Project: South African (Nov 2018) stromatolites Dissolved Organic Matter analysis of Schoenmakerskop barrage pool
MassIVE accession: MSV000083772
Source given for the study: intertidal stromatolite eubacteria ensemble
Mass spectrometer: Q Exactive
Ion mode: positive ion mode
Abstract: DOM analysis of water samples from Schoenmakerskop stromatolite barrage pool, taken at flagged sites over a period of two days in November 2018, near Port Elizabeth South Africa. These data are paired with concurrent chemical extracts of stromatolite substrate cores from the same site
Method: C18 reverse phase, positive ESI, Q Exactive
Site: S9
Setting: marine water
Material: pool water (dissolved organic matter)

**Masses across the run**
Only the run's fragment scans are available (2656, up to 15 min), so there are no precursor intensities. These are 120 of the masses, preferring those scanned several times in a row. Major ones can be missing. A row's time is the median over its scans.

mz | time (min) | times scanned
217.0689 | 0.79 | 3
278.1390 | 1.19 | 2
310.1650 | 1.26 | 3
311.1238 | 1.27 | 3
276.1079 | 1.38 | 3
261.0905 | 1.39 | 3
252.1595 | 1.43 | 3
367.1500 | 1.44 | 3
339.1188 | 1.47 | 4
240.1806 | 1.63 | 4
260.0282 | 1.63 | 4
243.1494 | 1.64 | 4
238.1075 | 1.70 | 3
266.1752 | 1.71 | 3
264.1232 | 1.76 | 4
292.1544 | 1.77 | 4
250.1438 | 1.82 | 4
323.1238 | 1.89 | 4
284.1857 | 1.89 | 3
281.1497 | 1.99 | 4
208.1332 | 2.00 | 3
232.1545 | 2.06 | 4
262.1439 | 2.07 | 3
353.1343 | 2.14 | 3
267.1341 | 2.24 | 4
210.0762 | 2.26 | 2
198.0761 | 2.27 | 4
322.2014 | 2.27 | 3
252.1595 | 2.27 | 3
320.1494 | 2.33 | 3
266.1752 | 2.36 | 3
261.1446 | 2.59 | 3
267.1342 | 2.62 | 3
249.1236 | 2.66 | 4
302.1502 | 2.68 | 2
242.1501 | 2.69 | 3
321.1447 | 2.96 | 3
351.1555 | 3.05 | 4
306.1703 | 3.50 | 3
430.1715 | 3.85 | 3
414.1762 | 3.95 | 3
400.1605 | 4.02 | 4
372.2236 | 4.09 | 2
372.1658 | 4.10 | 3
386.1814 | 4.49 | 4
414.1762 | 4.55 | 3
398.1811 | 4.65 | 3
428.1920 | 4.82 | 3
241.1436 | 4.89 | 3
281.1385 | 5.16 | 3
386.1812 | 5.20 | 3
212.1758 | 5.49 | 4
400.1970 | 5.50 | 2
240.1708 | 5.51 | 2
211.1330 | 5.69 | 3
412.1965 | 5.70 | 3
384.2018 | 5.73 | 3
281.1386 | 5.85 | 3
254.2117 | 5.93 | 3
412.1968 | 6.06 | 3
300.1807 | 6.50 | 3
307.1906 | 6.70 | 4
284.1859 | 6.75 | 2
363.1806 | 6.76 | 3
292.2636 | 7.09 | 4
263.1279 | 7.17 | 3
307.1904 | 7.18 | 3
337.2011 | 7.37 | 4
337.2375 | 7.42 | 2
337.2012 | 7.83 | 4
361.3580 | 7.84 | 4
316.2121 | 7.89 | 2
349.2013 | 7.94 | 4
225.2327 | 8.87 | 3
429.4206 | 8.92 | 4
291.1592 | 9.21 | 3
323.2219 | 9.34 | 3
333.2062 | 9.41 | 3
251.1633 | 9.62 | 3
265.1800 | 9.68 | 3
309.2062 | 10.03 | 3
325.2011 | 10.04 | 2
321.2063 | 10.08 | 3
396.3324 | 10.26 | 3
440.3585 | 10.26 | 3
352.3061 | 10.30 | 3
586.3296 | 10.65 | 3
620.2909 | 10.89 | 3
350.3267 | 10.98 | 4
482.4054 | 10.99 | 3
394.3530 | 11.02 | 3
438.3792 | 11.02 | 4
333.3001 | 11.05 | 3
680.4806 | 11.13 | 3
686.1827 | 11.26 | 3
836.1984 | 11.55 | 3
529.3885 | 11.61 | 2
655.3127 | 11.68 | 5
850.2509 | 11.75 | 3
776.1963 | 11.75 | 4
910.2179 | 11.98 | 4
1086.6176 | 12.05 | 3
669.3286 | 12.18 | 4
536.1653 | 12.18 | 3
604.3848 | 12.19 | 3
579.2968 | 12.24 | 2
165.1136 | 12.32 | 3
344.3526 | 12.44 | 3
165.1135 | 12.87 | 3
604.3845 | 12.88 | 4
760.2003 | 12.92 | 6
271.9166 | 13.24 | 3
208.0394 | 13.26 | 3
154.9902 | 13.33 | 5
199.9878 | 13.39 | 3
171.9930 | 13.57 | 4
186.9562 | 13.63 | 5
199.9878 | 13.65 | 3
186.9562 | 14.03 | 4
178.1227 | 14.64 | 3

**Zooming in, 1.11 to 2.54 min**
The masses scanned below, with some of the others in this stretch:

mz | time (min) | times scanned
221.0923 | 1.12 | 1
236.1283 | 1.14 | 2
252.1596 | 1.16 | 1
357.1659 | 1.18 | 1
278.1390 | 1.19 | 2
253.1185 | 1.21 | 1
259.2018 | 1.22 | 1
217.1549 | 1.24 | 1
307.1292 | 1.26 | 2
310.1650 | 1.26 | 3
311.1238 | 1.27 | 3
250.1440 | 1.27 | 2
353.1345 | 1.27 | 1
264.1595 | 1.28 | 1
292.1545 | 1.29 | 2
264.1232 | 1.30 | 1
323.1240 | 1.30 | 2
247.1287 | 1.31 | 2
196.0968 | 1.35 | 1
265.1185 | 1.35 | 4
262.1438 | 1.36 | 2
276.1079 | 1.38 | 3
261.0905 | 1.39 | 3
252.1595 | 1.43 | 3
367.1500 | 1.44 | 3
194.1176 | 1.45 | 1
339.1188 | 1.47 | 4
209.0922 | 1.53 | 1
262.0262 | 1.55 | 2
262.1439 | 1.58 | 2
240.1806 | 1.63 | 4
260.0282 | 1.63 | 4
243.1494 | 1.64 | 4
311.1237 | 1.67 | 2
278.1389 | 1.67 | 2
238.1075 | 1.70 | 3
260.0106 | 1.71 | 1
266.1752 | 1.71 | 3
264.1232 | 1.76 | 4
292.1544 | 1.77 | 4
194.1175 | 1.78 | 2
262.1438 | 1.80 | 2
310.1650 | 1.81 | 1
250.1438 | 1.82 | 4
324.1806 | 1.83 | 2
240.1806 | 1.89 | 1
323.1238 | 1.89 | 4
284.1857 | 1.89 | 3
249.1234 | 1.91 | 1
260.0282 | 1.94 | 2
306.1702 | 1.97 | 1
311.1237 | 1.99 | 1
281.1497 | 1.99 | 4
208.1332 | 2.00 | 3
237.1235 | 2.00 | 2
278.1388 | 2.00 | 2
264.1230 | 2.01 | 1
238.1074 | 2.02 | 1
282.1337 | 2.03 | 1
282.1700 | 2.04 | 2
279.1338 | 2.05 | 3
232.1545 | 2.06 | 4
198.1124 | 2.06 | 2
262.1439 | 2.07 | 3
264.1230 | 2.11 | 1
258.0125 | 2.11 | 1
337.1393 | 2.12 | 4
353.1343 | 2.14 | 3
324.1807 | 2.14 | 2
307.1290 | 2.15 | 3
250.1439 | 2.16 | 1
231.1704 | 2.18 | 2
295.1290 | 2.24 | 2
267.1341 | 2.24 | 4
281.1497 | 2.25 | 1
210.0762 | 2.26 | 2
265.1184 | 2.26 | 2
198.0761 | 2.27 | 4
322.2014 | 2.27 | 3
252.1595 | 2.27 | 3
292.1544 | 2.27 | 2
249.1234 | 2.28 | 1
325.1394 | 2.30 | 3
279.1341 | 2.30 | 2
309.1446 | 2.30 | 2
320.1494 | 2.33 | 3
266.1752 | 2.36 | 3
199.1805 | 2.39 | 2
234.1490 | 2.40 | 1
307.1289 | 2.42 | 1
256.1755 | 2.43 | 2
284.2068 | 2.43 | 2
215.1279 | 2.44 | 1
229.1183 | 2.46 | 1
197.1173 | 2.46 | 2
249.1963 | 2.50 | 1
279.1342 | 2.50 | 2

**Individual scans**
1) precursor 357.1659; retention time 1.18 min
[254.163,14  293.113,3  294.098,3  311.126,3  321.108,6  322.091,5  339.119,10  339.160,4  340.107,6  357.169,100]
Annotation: No confident formula. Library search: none.

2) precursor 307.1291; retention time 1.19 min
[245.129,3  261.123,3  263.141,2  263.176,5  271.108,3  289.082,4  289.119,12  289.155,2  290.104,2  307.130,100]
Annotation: Composition C15H19N2O5+; not identified further. Estimated probability 1.00.
Peaks: 261.123 C14H17N2O3+ loss of CH2O2; 271.108 C15H15N2O3+ loss of 2 H2O; 289.119 C15H17N2O4+ loss of H2O; 307.130 precursor

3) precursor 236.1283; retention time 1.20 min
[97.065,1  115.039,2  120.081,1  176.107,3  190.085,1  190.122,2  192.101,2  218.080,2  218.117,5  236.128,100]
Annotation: Composition C13H18NO3+; not identified further. Estimated probability 0.98.
Peaks: 97.065 C6H9O+; 115.039 C5H7O3+; 120.081 C8H10N+; 176.107 C11H14NO+ loss of C2H4O2; 190.085 C11H12NO2+ loss of C2H6O; 190.122 C12H16NO+ loss of CH2O2; 192.101 C11H14NO2+ loss of C2H4O; 218.117 C13H16NO2+ loss of H2O; 236.128 precursor

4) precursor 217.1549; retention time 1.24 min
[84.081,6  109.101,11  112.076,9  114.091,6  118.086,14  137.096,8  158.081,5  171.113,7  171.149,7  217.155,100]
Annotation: Likely formula C10H20N2O3 ([M+H]+, ion C10H21N2O3+). Estimated probability 0.96.
Peaks: 84.081 C5H10N+; 109.101 C8H13+; 112.076 C6H10NO+; 114.091 C6H12NO+; 118.086 C5H12NO2+ loss of C5H9NO; 137.096 C9H13O+; 158.081 C7H12NO3+ loss of C3H9N; 171.113 C8H15N2O2+ loss of C2H6O; 171.149 C9H19N2O+ loss of CH2O2; 217.155 precursor

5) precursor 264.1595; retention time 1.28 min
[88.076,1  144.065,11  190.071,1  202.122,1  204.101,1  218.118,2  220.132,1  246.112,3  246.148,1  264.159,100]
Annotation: Best ion formula, uncertain: C15H22NO3+. Estimated probability 0.76.
Peaks: 88.076 C4H10NO+; 144.065 C6H10NO3+; 202.122 C13H16NO+ loss of C2H6O2; 204.101 C12H14NO2+ loss of C3H8O; 218.118 C13H16NO2+ loss of C2H6O; 246.148 C15H20NO2+ loss of H2O; 264.159 precursor

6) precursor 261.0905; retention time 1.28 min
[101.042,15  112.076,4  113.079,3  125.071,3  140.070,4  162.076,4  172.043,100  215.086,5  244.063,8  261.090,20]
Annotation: Composition C10H17N2O4S+; not identified further. Estimated probability 0.95. Likely class: Carboxylic acids and derivatives.
Peaks: 101.042 C5H9S+; 112.076 C6H10NO+; 140.070 C7H10NO2+; 172.043 C7H10NO2S+ loss of C3H7NO2; 215.086 C9H15N2O2S+ loss of CH2O2; 244.063 C10H14NO4S+ loss of NH3; 261.090 precursor

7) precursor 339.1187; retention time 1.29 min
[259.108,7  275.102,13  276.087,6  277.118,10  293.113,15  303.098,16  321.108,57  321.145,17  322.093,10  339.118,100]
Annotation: Likely formula C15H18N2O7 ([M+H]+, ion C15H19N2O7+). Estimated probability 0.86.
Peaks: 259.108 C14H15N2O3+ loss of CH4O4; 275.102 C14H15N2O4+ loss of CH2O2 + H2O; 276.087 C14H14NO5+ loss of CH5NO2; 277.118 C14H17N2O4+ loss of CH2O3; 293.113 C14H17N2O5+ loss of CH2O2; 303.098 C15H15N2O5+ loss of 2 H2O; 321.108 C15H17N2O6+ loss of H2O; 339.118 precursor

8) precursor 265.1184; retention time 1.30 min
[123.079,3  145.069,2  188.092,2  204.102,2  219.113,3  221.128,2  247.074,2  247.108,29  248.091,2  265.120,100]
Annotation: Composition C13H17N2O4+; not identified further. Estimated probability 1.00.
Peaks: 188.092 C8H14NO4+ loss of C5H3N; 204.102 C12H14NO2+ loss of CH3NO2; 219.113 C12H15N2O2+ loss of CH2O2; 221.128 C12H17N2O2+ loss of CO2; 247.108 C13H15N2O3+ loss of H2O; 248.091 C13H14NO4+ loss of NH3; 265.120 precursor

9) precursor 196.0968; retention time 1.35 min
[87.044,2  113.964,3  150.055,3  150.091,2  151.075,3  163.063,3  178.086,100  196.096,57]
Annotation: Composition C10H14NO3+; not identified further. Estimated probability 1.00.
Peaks: 178.086 C10H12NO2+ loss of H2O; 196.096 precursor

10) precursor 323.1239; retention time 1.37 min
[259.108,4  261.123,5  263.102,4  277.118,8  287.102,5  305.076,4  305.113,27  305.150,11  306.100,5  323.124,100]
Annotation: Composition C15H19N2O6+; not identified further. Estimated probability 1.00.
Peaks: 259.108 C14H15N2O3+ loss of CH2O2 + H2O; 261.123 C14H17N2O3+ loss of CH2O3; 263.102 C13H15N2O4+ loss of C2H4O2; 277.118 C14H17N2O4+ loss of CH2O2; 287.102 C15H15N2O4+ loss of 2 H2O; 305.113 C15H17N2O5+ loss of H2O; 323.124 precursor

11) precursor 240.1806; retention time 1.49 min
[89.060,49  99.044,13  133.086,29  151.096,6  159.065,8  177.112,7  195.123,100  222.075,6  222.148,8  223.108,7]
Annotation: Likely formula C10H22O5 ([M+NH4]+, ion C10H26NO5+). Estimated probability 0.91. Likely class: Organooxygen compounds.
Ranked candidates for C10H22O5 [M+NH4]+: 3,6,9,12-Tetraoxatetradecan-1-ol, CCOCCOCCOCCOCCO 0.43; something else 0.57
Peaks: 89.060 C4H9O2+; 99.044 C5H7O2+; 151.096 C6H15O4+ loss of C4H11NO; 177.112 C8H17O4+; 195.123 C8H19O5+ loss of C2H7N

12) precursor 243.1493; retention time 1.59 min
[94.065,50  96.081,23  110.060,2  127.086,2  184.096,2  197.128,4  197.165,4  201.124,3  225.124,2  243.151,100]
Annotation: Likely formula C15H18N2O ([M+H]+, ion C15H19N2O+). Estimated probability 0.76.
Peaks: 94.065 C6H8N+; 96.081 C6H10N+; 243.151 precursor

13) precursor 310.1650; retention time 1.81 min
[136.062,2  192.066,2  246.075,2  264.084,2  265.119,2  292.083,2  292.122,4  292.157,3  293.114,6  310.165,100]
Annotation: Best ion formula, uncertain: C16H24NO5+.

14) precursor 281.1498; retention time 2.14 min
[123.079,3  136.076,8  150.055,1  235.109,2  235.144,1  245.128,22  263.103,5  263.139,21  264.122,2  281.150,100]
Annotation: Composition C14H21N2O4+; not identified further. Estimated probability 0.99.
Ranked candidates for C14H20N2O4 [M+H]+: NCCCC(NC(Cc1ccccc1)C(=O)O)C(=O)O 0.16; 2,5-bis(propylamino)terephthalic acid, CCCNc1cc(C(=O)O)c(NCCC)cc1C(=O)O 0.09; something else 0.75
Peaks: 136.076 C8H10NO+; 150.055 C8H8NO2+; 235.144 C13H19N2O2+ loss of CH2O2; 245.128 C14H17N2O2+ loss of 2 H2O; 263.139 C14H19N2O3+ loss of H2O; 264.122 C14H18NO4+ loss of NH3; 281.150 precursor

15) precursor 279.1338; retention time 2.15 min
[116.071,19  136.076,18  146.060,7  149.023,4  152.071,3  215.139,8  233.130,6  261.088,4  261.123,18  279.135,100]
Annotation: Composition C14H19N2O4+; not identified further. Estimated probability 1.00. Likely class: Carboxylic acids and derivatives.
Peaks: 116.071 C5H10NO2+; 136.076 C8H10NO+; 146.060 C9H8NO+; 149.023 C8H5O3+; 152.071 C8H10NO2+; 261.123 C14H17N2O3+ loss of H2O; 279.135 precursor

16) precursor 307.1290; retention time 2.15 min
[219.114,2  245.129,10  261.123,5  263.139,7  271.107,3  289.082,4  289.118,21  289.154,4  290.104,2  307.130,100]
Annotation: Composition C15H19N2O5+; not identified further. Estimated probability 0.99.
Peaks: 245.129 C14H17N2O2+ loss of CH2O3; 261.123 C14H17N2O3+ loss of CH2O2; 263.139 C14H19N2O3+ loss of CO2; 271.107 C15H15N2O3+ loss of 2 H2O; 289.118 C15H17N2O4+ loss of H2O; 307.130 precursor

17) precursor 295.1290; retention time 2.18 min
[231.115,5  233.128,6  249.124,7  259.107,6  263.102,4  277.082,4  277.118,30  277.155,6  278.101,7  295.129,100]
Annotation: Composition C14H19N2O5+; not identified further. Estimated probability 1.00.
Peaks: 233.128 C13H17N2O2+ loss of CH2O3; 249.124 C13H17N2O3+ loss of CH2O2; 259.107 C14H15N2O3+ loss of 2 H2O; 263.102 C13H15N2O4+ loss of CH4O; 277.118 C14H17N2O4+ loss of H2O; 295.129 precursor

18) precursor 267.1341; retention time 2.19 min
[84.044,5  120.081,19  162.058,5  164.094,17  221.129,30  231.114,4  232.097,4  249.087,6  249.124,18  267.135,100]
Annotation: Likely formula C13H18N2O4 ([M+H]+, ion C13H19N2O4+). Estimated probability 0.83.
Peaks: 84.044 C4H6NO+; 120.081 C8H10N+; 164.094 C9H12N2O+•; 221.129 C12H17N2O2+ loss of CH2O2; 232.097 C13H14NO3+ loss of H2O + NH3; 249.124 C13H17N2O3+ loss of H2O; 267.135 precursor

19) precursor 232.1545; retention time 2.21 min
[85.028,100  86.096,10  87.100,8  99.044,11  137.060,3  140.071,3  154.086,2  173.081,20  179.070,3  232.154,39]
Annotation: Level 3: CAR 4:0 | C11H21NO4 | [M+H]+.
Peaks: 85.028 C4H5O2+; 86.096 C5H12N+; 99.044 C5H7O2+; 173.081 C8H13O4+ loss of C3H9N; 232.154 precursor

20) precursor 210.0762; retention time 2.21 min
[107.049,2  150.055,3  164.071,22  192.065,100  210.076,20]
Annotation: Likely formula C10H11NO4 ([M+H]+, ion C10H12NO4+). Estimated probability 0.85.
Ranked candidates for C10H11NO4 [M+H]+: 4-Hydroxyphenylacetylglycine, O=C(O)CNC(=O)Cc1ccc(O)cc1 0.13; N-Formyl-tyrosine, O=CNC(Cc1ccc(O)cc1)C(=O)O 0.03; something else 0.84
Peaks: 164.071 C9H10NO2+ loss of CH2O2; 192.065 C10H10NO3+ loss of H2O; 210.076 precursor

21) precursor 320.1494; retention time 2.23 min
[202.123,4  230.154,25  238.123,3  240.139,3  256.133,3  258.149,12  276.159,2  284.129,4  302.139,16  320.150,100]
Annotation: Likely formula C17H21NO5 ([M+H]+, ion C17H22NO5+). Estimated probability 0.95.
Peaks: 202.123 C13H16NO+; 230.154 C15H20NO+ loss of C2H2O4; 238.123 C16H16NO+; 240.139 C16H18NO+ loss of CH4O4; 256.133 C16H18NO2+ loss of CH2O2 + H2O; 258.149 C16H20NO2+ loss of CH2O3; 276.159 C16H22NO3+ loss of CO2; 284.129 C17H18NO3+ loss of 2 H2O; 302.139 C17H20NO4+ loss of H2O; 320.150 precursor

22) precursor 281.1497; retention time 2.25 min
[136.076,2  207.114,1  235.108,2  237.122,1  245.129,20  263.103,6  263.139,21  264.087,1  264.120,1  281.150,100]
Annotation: Composition C14H21N2O4+; not identified further. Estimated probability 0.99.
Ranked candidates for C14H20N2O4 [M+H]+: NCCCC(NC(Cc1ccccc1)C(=O)O)C(=O)O 0.16; 2,5-bis(propylamino)terephthalic acid, CCCNc1cc(C(=O)O)c(NCCC)cc1C(=O)O 0.09; something else 0.75
Peaks: 136.076 C8H10NO+; 235.108 C12H15N2O3+ loss of C2H6O; 245.129 C14H17N2O2+ loss of 2 H2O; 263.139 C14H19N2O3+ loss of H2O; 281.150 precursor

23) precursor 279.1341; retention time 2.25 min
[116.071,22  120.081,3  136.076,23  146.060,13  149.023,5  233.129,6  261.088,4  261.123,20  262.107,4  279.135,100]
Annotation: Composition C14H19N2O4+; not identified further. Estimated probability 1.00. Likely class: Carboxylic acids and derivatives.
Peaks: 116.071 C5H10NO2+; 120.081 C8H10N+; 136.076 C8H10NO+; 146.060 C9H8NO+; 149.023 C8H5O3+; 261.123 C14H17N2O3+ loss of H2O; 262.107 C14H16NO4+ loss of NH3; 279.135 precursor

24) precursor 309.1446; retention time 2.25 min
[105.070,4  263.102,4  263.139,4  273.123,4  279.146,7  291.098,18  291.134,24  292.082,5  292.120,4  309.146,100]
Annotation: Composition C15H21N2O5+; not identified further. Estimated probability 0.99.
Peaks: 105.070 C8H9+; 263.102 C13H15N2O4+ loss of C2H6O; 263.139 C14H19N2O3+ loss of CH2O2; 273.123 C15H17N2O3+ loss of 2 H2O; 291.134 C15H19N2O4+ loss of H2O; 309.146 precursor

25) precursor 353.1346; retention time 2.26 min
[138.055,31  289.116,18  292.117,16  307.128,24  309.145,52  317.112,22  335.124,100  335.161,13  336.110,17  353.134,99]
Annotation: Composition C16H21N2O7+; not identified further. Estimated probability 0.99.
Peaks: 138.055 C7H8NO2+; 289.116 C12H19NO7+•; 292.117 C15H18NO5+ loss of CH3NO2; 307.128 C15H19N2O5+ loss of CH2O2; 309.145 C15H21N2O5+ loss of CO2; 335.124 C16H19N2O6+ loss of H2O; 353.134 precursor

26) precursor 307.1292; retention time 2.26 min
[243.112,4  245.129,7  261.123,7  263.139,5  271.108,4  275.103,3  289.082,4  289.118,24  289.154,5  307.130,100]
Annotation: Composition C15H19N2O5+; not identified further. Estimated probability 0.99.
Peaks: 243.112 C14H15N2O2+ loss of CH2O2 + H2O; 245.129 C14H17N2O2+ loss of CH2O3; 261.123 C14H17N2O3+ loss of CH2O2; 263.139 C14H19N2O3+ loss of CO2; 271.108 C15H15N2O3+ loss of 2 H2O; 275.103 C14H15N2O4+ loss of CH4O; 289.118 C15H17N2O4+ loss of H2O; 307.130 precursor

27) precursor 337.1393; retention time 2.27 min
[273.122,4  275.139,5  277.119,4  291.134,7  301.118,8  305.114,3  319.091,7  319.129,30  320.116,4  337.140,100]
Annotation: Best ion formula, uncertain: C16H21N2O6+. Estimated probability 0.85.
Peaks: 275.139 C15H19N2O3+ loss of CH2O3; 277.119 C14H17N2O4+ loss of C2H4O2; 291.134 C15H19N2O4+ loss of CH2O2; 301.118 C16H17N2O4+ loss of 2 H2O; 305.114 C15H17N2O5+ loss of CH4O; 319.129 C16H19N2O5+ loss of H2O; 337.140 precursor

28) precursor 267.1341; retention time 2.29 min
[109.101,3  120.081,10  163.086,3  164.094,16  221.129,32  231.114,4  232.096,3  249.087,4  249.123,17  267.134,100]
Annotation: Likely formula C13H18N2O4 ([M+H]+, ion C13H19N2O4+). Estimated probability 0.72.
Peaks: 109.101 C8H13+; 120.081 C8H10N+; 163.086 C9H11N2O+; 164.094 C9H12N2O+•; 221.129 C12H17N2O2+ loss of CH2O2; 232.096 C13H14NO3+ loss of H2O + NH3; 249.123 C13H17N2O3+ loss of H2O; 267.134 precursor

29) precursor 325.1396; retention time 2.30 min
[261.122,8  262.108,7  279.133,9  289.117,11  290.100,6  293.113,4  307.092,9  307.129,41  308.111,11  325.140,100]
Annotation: Likely formula C15H20N2O6 ([M+H]+, ion C15H21N2O6+). Estimated probability 0.74.
Peaks: 261.122 C14H17N2O3+ loss of CH2O2 + H2O; 262.108 C14H16NO4+ loss of CH5NO2; 279.133 C14H19N2O4+ loss of CH2O2; 293.113 C14H17N2O5+ loss of CH4O; 307.129 C15H19N2O5+ loss of H2O; 325.140 precursor

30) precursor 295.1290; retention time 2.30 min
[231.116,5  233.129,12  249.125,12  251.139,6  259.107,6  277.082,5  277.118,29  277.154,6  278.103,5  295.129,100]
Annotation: Composition C14H19N2O5+; not identified further. Estimated probability 1.00.
Peaks: 233.129 C13H17N2O2+ loss of CH2O3; 251.139 C13H19N2O3+ loss of CO2; 259.107 C14H15N2O3+ loss of 2 H2O; 277.118 C14H17N2O4+ loss of H2O; 278.103 C14H16NO5+ loss of NH3; 295.129 precursor

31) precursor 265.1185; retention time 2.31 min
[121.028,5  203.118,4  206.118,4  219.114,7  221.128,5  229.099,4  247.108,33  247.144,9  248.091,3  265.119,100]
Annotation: Composition C13H17N2O4+; not identified further. Estimated probability 0.99.
Peaks: 121.028 C7H5O2+; 203.118 C12H15N2O+ loss of CH2O3; 206.118 C12H16NO2+ loss of CHNO2; 221.128 C12H17N2O2+ loss of CO2; 247.108 C13H15N2O3+ loss of H2O; 248.091 C13H14NO4+ loss of NH3; 265.119 precursor

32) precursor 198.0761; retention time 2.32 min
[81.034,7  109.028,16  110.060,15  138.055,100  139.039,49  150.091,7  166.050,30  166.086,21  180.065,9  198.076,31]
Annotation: Composition C9H12NO4+; not identified further. Estimated probability 1.00.
Peaks: 81.034 C5H5O+; 109.028 C6H5O2+ loss of C3H7NO2; 110.060 C6H8NO+ loss of C3H4O3; 138.055 C7H8NO2+ loss of C2H4O2; 139.039 C7H7O3+ loss of C2H5NO; 166.050 C8H8NO3+ loss of CH4O; 180.065 C9H10NO3+ loss of H2O; 198.076 precursor

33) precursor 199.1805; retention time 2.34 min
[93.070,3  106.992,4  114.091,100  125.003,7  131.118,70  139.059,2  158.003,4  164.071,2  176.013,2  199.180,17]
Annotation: Likely formula C11H22N2O ([M+H]+, ion C11H23N2O+). Estimated probability 0.95.
Ranked candidates for C11H22N2O [M+H]+: CC(=O)NCCCCNC1CCCC1 0.16; something else 0.84
Peaks: 114.091 C6H12NO+ loss of C5H11N; 131.118 C6H15N2O+ loss of C5H8; 199.180 precursor

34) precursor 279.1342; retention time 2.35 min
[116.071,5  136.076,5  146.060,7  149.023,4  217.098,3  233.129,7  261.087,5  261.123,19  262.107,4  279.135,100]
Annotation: Composition C14H19N2O4+; not identified further. Estimated probability 0.99.
Peaks: 116.071 C5H10NO2+; 136.076 C8H10NO+; 146.060 C9H8NO+; 149.023 C8H5O3+; 217.098 C12H13N2O2+ loss of C2H6O2; 233.129 C13H17N2O2+ loss of CH2O2; 261.123 C14H17N2O3+ loss of H2O; 262.107 C14H16NO4+ loss of NH3; 279.135 precursor

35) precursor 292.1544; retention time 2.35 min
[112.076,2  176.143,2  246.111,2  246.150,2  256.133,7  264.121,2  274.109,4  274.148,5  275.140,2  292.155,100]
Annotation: Composition C16H22NO4+; not identified further. Estimated probability 0.95.
Peaks: 112.076 C6H10NO+; 176.143 C12H18N+; 256.133 C16H18NO2+ loss of 2 H2O; 292.155 precursor

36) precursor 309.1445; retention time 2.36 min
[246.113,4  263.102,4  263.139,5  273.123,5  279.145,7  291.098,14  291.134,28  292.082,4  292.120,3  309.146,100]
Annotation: Composition C15H21N2O5+; not identified further. Estimated probability 0.98.
Peaks: 246.113 C14H16NO3+ loss of CH5NO2; 263.102 C13H15N2O4+ loss of C2H6O; 263.139 C14H19N2O3+ loss of CH2O2; 273.123 C15H17N2O3+ loss of 2 H2O; 291.134 C15H19N2O4+ loss of H2O; 309.146 precursor

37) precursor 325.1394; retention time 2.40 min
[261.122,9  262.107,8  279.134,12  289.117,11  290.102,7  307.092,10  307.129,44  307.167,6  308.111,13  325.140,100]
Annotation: Composition C15H21N2O6+; not identified further. Estimated probability 0.99.
Peaks: 261.122 C14H17N2O3+ loss of CH2O2 + H2O; 262.107 C14H16NO4+ loss of CH5NO2; 279.134 C14H19N2O4+ loss of CH2O2; 290.102 C15H16NO5+ loss of H2O + NH3; 307.129 C15H19N2O5+ loss of H2O; 325.140 precursor

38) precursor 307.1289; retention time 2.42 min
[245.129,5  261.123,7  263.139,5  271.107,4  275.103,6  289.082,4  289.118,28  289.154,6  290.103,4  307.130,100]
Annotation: Composition C15H19N2O5+; not identified further. Estimated probability 1.00.
Peaks: 245.129 C14H17N2O2+ loss of CH2O3; 261.123 C14H17N2O3+ loss of CH2O2; 263.139 C14H19N2O3+ loss of CO2; 271.107 C15H15N2O3+ loss of 2 H2O; 275.103 C14H15N2O4+ loss of CH4O; 289.118 C15H17N2O4+ loss of H2O; 290.103 C15H16NO5+ loss of NH3; 307.130 precursor

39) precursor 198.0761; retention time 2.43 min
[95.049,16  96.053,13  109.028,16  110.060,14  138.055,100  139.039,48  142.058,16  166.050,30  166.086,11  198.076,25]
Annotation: Composition C9H12NO4+; not identified further. Estimated probability 1.00.
Peaks: 95.049 C6H7O+; 109.028 C6H5O2+ loss of C3H7NO2; 110.060 C6H8NO+ loss of C3H4O3; 138.055 C7H8NO2+ loss of C2H4O2; 139.039 C7H7O3+ loss of C2H5NO; 166.050 C8H8NO3+ loss of CH4O; 198.076 precursor

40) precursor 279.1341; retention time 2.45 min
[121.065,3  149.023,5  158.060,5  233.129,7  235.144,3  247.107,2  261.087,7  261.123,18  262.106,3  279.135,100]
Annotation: Composition C14H19N2O4+; not identified further. Estimated probability 0.95.
Peaks: 121.065 C8H9O+; 149.023 C8H5O3+; 158.060 C10H8NO+; 233.129 C13H17N2O2+ loss of CH2O2; 235.144 C13H19N2O2+ loss of CO2; 247.107 C13H15N2O3+ loss of CH4O; 261.123 C14H17N2O3+ loss of H2O; 262.106 C14H16NO4+ loss of NH3; 279.135 precursor

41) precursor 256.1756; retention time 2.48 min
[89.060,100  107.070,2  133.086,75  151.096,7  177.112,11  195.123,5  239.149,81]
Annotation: [M+NH4]+ of C10H22O6: pentaethylene glycol, OCCOCCOCCOCCOCCO. Estimated probability 0.91. Likely class: Organooxygen compounds.
Ranked candidates for C10H22O6 [M+NH4]+: pentaethylene glycol, OCCOCCOCCOCCOCCO 0.91; something else 0.09
Peaks: 89.060 C4H9O2+ (*CCOCCO); 133.086 C6H13O3+ (*CCOCCOCCO); 151.096 C6H15O4+ (*OCCOCCOCCO); 177.112 C8H17O4+ (*CCOCCOCCOCCO); 195.123 C8H19O5+ (*OCCOCCOCCOCCO); 239.149 C10H23O6+ loss of NH3

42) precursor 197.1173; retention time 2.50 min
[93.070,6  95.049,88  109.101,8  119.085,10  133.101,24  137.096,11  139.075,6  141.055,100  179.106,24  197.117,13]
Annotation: Composition C11H17O3+; not identified further. Estimated probability 1.00.
Peaks: 93.070 C7H9+; 95.049 C6H7O+; 109.101 C8H13+ loss of C3H4O3; 119.085 C9H11+ loss of C2H6O3; 133.101 C10H13+ loss of CH2O2 + H2O; 137.096 C9H13O+ loss of C2H4O2; 139.075 C8H11O2+ loss of C3H6O; 141.055 C7H9O3+ loss of C4H8; 179.106 C11H15O2+ loss of H2O; 197.117 precursor

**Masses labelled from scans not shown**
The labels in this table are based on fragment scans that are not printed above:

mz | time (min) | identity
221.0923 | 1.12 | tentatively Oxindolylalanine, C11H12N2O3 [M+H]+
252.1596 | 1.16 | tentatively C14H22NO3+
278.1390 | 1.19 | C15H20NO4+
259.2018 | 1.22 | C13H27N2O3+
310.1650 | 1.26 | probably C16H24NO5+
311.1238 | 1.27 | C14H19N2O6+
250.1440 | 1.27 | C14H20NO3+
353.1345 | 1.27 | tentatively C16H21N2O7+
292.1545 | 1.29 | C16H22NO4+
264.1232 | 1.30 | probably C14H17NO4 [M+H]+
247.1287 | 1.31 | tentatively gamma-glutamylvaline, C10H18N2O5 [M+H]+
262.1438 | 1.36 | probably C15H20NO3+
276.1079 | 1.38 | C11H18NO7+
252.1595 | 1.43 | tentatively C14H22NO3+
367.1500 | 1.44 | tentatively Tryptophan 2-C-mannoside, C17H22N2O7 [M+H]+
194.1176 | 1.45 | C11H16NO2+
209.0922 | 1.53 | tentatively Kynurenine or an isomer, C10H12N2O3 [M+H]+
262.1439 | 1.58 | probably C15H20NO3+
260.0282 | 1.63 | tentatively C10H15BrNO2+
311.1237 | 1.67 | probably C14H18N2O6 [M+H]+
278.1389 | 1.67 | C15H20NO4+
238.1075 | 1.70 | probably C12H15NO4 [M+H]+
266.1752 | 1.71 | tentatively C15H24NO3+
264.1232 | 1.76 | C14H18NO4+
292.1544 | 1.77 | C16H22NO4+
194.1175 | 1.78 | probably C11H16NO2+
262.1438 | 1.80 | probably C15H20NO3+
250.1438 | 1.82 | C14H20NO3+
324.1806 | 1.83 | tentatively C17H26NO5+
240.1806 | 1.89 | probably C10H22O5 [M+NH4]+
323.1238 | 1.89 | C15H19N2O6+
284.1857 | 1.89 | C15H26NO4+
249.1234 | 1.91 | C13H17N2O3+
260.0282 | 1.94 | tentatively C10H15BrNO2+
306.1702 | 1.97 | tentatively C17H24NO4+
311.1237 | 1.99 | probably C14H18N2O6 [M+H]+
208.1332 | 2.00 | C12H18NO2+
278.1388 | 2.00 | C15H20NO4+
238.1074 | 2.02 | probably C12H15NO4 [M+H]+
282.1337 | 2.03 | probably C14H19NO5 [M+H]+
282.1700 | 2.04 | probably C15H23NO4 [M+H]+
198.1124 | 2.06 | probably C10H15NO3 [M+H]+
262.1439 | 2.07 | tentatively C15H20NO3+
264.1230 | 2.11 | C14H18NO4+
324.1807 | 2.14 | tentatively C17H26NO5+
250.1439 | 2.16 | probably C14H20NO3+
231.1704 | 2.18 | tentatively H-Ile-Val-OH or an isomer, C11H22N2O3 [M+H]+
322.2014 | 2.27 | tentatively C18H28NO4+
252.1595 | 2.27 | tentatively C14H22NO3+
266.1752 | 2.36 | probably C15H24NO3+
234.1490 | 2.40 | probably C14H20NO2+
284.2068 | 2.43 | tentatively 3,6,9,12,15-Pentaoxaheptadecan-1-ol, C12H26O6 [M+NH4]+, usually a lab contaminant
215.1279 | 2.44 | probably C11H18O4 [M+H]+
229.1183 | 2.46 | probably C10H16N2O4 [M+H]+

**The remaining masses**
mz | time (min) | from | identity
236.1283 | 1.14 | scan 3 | C13H18NO3+
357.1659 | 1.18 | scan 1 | unknown
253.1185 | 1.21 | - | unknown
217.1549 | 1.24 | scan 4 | probably C10H20N2O3 [M+H]+
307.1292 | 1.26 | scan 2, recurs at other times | C15H19N2O5+ (perhaps background, or a peak's tail)
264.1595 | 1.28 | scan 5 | tentatively C15H22NO3+
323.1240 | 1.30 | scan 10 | C15H19N2O6+
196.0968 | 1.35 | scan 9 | C10H14NO3+
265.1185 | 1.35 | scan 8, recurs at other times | C13H17N2O4+ (perhaps background, or a peak's tail)
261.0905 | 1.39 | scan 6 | C10H17N2O4S+
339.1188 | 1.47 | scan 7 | probably C15H18N2O7 [M+H]+
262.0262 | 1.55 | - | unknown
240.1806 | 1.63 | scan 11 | probably C10H22O5 [M+NH4]+
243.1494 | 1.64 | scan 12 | probably C15H18N2O [M+H]+
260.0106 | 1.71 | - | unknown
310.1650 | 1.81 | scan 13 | tentatively C16H24NO5+
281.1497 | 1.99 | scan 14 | C14H21N2O4+
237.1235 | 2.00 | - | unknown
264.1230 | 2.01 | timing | probably [M+H-H2O]+ of the molecule that gives 282.1337 (C14H19NO5)
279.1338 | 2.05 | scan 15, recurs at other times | C14H19N2O4+ (perhaps background, or a peak's tail)
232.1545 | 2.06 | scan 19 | CAR 4:0, C11H21NO4 [M+H]+
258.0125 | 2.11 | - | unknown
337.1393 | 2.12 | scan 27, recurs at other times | tentatively C16H21N2O6+ (perhaps background, or a peak's tail)
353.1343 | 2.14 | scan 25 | C16H21N2O7+
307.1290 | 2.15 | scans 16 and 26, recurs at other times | C15H19N2O5+ (perhaps background, or a peak's tail)
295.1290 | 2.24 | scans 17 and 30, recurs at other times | C14H19N2O5+ (perhaps background, or a peak's tail)
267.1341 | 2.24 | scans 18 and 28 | probably C13H18N2O4 [M+H]+
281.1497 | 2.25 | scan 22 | C14H21N2O4+
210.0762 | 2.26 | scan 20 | probably C10H11NO4 [M+H]+
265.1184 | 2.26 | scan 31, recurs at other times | C13H17N2O4+ (perhaps background, or a peak's tail)
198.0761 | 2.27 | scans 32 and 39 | C9H12NO4+
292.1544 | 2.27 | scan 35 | C16H22NO4+
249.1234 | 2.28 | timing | probably [M+H-H2O]+ of the molecule that gives 267.1341 (C13H18N2O4)
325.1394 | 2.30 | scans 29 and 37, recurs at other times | probably C15H20N2O6 [M+H]+ (perhaps background, or a peak's tail)
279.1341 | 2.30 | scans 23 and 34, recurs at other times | C14H19N2O4+ (perhaps background, or a peak's tail)
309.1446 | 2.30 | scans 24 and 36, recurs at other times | C15H21N2O5+ (perhaps background, or a peak's tail)
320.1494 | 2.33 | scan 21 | probably C17H21NO5 [M+H]+
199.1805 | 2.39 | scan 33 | probably C11H22N2O [M+H]+
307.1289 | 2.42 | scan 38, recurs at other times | C15H19N2O5+ (perhaps background, or a peak's tail)
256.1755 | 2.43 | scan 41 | pentaethylene glycol, C10H22O6 [M+NH4]+, usually a lab contaminant
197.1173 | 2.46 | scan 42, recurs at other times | C11H17O3+ (perhaps background, or a peak's tail)
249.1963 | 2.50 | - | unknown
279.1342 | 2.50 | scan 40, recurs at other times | C14H19N2O4+ (perhaps background, or a peak's tail)

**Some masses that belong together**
- At 2.03 min, 2 masses probably come from one molecule, C14H19NO5: 282.1337 [M+H]+ and 264.1230 [M+H-H2O]+.
- At 2.24 min, 2 masses probably come from one molecule, C13H18N2O4: 267.1341 [M+H]+ and 249.1234 [M+H-H2O]+.